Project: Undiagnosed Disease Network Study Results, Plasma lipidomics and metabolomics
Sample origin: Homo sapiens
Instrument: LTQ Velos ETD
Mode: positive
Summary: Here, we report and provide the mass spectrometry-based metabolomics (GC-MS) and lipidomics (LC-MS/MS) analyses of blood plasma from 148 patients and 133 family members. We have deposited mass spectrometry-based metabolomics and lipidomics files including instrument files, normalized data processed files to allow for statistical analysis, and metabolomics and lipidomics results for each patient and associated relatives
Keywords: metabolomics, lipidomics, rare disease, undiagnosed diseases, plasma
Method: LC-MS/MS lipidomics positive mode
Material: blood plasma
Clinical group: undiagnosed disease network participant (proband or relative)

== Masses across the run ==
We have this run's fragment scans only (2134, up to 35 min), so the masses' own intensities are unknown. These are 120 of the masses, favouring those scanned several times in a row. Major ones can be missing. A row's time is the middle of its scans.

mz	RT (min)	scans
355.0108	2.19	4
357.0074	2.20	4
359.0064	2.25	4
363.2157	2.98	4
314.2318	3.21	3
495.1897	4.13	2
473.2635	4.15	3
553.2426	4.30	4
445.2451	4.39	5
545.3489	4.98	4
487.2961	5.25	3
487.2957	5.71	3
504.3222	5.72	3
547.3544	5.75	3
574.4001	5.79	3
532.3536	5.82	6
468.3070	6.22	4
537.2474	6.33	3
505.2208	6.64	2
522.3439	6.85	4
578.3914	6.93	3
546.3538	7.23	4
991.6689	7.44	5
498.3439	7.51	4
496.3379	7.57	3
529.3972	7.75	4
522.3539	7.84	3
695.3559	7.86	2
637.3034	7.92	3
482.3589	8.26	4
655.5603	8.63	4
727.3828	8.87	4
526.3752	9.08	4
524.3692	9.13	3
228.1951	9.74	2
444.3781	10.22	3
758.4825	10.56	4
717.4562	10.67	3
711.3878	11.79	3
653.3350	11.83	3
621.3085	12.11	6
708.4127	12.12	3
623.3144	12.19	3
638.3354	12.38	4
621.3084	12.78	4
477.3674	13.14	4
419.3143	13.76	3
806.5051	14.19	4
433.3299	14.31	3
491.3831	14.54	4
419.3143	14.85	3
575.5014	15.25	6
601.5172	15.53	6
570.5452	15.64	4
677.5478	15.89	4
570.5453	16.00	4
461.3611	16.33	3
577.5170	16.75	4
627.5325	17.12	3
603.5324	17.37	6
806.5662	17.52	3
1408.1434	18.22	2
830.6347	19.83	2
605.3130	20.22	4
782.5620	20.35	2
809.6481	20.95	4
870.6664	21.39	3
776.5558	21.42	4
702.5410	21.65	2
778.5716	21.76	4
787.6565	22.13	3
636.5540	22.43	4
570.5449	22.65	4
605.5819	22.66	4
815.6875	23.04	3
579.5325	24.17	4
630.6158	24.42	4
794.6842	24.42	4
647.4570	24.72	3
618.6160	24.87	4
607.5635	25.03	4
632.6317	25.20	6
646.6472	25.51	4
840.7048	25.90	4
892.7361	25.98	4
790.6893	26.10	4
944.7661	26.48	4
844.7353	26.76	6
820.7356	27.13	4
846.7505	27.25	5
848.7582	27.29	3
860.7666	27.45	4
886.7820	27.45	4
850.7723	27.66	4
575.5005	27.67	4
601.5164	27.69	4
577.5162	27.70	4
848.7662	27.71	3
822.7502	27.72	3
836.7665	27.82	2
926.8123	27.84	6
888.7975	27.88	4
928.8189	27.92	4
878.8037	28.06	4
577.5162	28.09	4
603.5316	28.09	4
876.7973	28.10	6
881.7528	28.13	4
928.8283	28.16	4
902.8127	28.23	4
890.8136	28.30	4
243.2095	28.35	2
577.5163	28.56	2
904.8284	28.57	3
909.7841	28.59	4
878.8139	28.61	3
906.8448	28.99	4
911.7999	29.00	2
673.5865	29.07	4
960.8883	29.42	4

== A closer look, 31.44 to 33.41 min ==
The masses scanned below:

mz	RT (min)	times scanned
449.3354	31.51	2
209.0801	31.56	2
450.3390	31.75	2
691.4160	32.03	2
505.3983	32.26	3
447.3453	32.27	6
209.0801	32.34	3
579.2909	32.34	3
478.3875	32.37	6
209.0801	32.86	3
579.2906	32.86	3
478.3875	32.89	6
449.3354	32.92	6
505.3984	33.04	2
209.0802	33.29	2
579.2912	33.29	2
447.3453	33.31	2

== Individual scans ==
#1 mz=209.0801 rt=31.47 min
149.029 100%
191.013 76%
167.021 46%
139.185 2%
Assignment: Best ion formula, uncertain: C11H13O4+. Some main peaks are unassigned, so the spectrum may be mixed.

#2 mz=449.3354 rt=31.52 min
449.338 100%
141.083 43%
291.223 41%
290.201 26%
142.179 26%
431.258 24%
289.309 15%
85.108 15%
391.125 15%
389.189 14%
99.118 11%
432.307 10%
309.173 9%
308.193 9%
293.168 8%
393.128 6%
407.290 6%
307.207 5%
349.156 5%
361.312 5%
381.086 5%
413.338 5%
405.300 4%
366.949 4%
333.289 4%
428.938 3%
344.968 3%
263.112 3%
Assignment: Best ion formula, uncertain: C26H45N2O4+. A better scan would help confirm this.

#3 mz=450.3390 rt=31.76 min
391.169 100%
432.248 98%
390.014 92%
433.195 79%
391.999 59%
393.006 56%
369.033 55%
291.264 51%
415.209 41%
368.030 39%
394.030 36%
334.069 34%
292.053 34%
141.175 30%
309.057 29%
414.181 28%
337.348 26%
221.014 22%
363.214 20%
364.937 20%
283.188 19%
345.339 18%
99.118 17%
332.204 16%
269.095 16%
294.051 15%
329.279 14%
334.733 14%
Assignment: Best ion formula, uncertain: C26H45N2O4+. The selected precursor is its M+1 isotope peak.

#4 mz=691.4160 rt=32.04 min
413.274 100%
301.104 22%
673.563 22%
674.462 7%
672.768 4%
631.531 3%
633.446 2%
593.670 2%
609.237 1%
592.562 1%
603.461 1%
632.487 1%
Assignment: Candidate ion formulas, none certain: C35H64O11P+ 0.24. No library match.

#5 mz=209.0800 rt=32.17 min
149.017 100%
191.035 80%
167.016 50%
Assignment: Best ion formula, uncertain: C11H13O4+. A better scan would help confirm this. Some main peaks are unassigned, so the spectrum may be mixed.

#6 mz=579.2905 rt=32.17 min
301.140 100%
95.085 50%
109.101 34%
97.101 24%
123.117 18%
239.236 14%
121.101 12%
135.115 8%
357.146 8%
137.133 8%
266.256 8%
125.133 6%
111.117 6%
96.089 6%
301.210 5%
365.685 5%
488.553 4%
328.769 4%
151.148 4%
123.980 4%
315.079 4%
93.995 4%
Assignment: Best ion formula, uncertain: C32H44NaO8+. Estimated probability 0.59.
Peak assignments:
- 95.085 C7H11+
- 97.101 C7H13+
- 109.101 C8H13+
- 111.117 C8H15+
- 121.101 C9H13+
- 123.117 C9H15+
- 125.133 C9H17+
- 137.133 C10H17+
- 151.148 C11H19+
- 239.236 C16H31O+
- 301.140 C16H22NaO4+
- 357.146 C22H22NaO3+

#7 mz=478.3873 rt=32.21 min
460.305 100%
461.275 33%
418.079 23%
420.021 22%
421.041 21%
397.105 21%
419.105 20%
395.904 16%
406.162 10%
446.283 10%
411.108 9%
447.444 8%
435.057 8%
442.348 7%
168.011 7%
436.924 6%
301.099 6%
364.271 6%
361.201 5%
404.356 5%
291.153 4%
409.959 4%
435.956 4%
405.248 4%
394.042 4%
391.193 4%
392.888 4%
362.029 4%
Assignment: Best ion formula, uncertain: C29H52NO4+. Some main peaks are unassigned, so the spectrum may be mixed.

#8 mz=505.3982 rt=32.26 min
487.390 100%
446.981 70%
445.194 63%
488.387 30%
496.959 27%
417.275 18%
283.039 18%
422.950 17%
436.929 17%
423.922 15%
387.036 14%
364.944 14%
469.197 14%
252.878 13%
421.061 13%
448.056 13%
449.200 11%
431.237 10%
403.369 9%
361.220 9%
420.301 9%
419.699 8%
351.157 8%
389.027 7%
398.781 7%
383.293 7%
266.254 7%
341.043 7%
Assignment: Best ion formula, uncertain: C30H53N2O4+.

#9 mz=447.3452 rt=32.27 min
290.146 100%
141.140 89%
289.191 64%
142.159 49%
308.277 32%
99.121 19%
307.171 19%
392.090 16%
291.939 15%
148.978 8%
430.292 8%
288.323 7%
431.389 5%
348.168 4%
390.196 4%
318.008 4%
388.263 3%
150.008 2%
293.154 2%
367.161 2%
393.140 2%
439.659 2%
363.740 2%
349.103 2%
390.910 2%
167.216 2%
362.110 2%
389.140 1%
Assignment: Best ion formula, uncertain: C28H47O4+. A better scan would help confirm this. Some main peaks are unassigned, so the spectrum may be mixed.

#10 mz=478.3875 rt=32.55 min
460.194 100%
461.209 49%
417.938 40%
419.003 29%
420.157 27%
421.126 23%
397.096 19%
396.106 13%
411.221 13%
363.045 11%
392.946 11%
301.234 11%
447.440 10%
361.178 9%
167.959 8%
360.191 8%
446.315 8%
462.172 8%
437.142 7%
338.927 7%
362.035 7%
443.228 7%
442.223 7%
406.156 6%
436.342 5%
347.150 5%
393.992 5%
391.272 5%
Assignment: Best ion formula, uncertain: C29H52NO4+. A better scan would help confirm this. Some main peaks are unassigned, so the spectrum may be mixed.

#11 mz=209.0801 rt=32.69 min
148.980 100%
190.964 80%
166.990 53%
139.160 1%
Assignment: Best ion formula, uncertain: C11H13O4+. Some main peaks are unassigned, so the spectrum may be mixed.

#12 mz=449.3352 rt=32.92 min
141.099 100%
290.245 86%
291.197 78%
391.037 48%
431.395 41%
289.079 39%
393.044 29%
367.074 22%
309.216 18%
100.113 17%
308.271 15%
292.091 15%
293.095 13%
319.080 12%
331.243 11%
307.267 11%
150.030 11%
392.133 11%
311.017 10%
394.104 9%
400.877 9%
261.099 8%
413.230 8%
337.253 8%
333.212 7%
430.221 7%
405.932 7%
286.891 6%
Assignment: Best ion formula, uncertain: C26H45N2O4+. A better scan would help confirm this.

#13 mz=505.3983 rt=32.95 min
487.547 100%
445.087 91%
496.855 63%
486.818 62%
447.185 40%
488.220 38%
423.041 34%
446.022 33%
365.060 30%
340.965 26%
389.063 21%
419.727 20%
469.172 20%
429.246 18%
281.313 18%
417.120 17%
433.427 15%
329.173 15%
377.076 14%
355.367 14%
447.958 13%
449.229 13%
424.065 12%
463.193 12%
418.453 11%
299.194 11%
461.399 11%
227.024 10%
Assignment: Best ion formula, uncertain: C30H53N2O4+. A better scan would help confirm this. Some main peaks are unassigned, so the spectrum may be mixed.

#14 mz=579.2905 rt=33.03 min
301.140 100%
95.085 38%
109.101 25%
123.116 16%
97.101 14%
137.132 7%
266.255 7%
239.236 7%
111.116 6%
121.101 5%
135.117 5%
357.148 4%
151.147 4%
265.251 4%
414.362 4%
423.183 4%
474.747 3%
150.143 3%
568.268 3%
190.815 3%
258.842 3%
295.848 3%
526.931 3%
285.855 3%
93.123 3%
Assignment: Best ion formula, uncertain: C32H44NaO8+. Estimated probability 0.59.
Peak assignments:
- 95.085 C7H11+
- 97.101 C7H13+
- 109.101 C8H13+
- 111.116 C8H15+
- 121.101 C9H13+
- 123.116 C9H15+
- 135.117 C10H15+
- 137.132 C10H17+
- 151.147 C11H19+
- 239.236 C16H31O+
- 301.140 C16H22NaO4+

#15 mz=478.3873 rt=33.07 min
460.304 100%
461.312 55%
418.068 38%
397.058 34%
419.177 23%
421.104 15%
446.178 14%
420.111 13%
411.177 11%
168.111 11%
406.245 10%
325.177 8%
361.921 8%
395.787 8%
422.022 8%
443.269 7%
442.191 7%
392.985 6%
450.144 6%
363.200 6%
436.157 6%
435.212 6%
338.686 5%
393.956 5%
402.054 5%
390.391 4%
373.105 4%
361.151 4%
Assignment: Best ion formula, uncertain: C29H52NO4+. Some main peaks are unassigned, so the spectrum may be mixed.

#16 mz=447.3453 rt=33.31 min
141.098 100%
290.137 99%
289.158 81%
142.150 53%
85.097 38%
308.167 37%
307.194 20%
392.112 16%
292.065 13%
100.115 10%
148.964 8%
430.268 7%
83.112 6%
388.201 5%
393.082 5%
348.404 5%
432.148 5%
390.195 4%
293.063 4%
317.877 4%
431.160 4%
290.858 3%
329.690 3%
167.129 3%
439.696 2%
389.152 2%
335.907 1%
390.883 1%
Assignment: Best ion formula, uncertain: C28H47O4+. Some main peaks are unassigned, so the spectrum may be mixed.

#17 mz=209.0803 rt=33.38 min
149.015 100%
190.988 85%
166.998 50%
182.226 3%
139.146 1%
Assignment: Best ion formula, uncertain: C11H13O4+. A better scan would help confirm this. Some main peaks are unassigned, so the spectrum may be mixed.

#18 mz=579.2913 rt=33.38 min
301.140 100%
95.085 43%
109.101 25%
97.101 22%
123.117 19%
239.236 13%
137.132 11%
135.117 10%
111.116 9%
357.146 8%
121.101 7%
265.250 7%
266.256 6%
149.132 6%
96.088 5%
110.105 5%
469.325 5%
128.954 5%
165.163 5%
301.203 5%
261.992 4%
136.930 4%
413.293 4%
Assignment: Best ion formula, uncertain: C32H44NaO8+. Estimated probability 0.59.
Peak assignments:
- 95.085 C7H11+
- 97.101 C7H13+
- 109.101 C8H13+
- 111.116 C8H15+
- 121.101 C9H13+
- 123.117 C9H15+
- 135.117 C10H15+
- 137.132 C10H17+
- 149.132 C11H17+
- 165.163 C12H21+
- 239.236 C16H31O+
- 265.250 C16H34NaO+
- 301.140 C16H22NaO4+
- 357.146 C22H22NaO3+

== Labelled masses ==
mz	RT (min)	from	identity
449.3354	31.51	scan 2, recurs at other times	tentatively C26H45N2O4+ (perhaps background, or a peak's tail)
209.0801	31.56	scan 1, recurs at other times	tentatively C11H13O4+ (the spectrum may be mixed) (perhaps background, or a peak's tail)
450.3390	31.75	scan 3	perhaps an isotope peak of C26H45N2O4+
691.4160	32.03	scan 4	no label
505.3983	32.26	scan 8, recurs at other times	tentatively C30H53N2O4+ (perhaps background, or a peak's tail)
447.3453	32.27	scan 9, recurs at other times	tentatively C28H47O4+ (the spectrum may be mixed) (perhaps background, or a peak's tail)
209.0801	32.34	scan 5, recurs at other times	tentatively C11H13O4+ (the spectrum may be mixed) (perhaps background, or a peak's tail)
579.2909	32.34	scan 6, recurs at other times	tentatively C32H44NaO8+ (perhaps background, or a peak's tail)
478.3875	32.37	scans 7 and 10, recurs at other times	tentatively C29H52NO4+ (the spectrum may be mixed) (perhaps background, or a peak's tail)
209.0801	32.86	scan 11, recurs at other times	tentatively C11H13O4+ (the spectrum may be mixed) (perhaps background, or a peak's tail)
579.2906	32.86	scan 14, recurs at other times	tentatively C32H44NaO8+ (perhaps background, or a peak's tail)
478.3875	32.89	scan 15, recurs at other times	tentatively C29H52NO4+ (the spectrum may be mixed) (perhaps background, or a peak's tail)
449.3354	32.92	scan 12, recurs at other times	tentatively C26H45N2O4+ (perhaps background, or a peak's tail)
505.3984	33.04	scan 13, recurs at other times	tentatively C30H53N2O4+ (the spectrum may be mixed) (perhaps background, or a peak's tail)
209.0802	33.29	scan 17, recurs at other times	tentatively C11H13O4+ (the spectrum may be mixed) (perhaps background, or a peak's tail)
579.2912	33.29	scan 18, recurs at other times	tentatively C32H44NaO8+ (perhaps background, or a peak's tail)
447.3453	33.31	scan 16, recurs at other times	tentatively C28H47O4+ (the spectrum may be mixed) (perhaps background, or a peak's tail)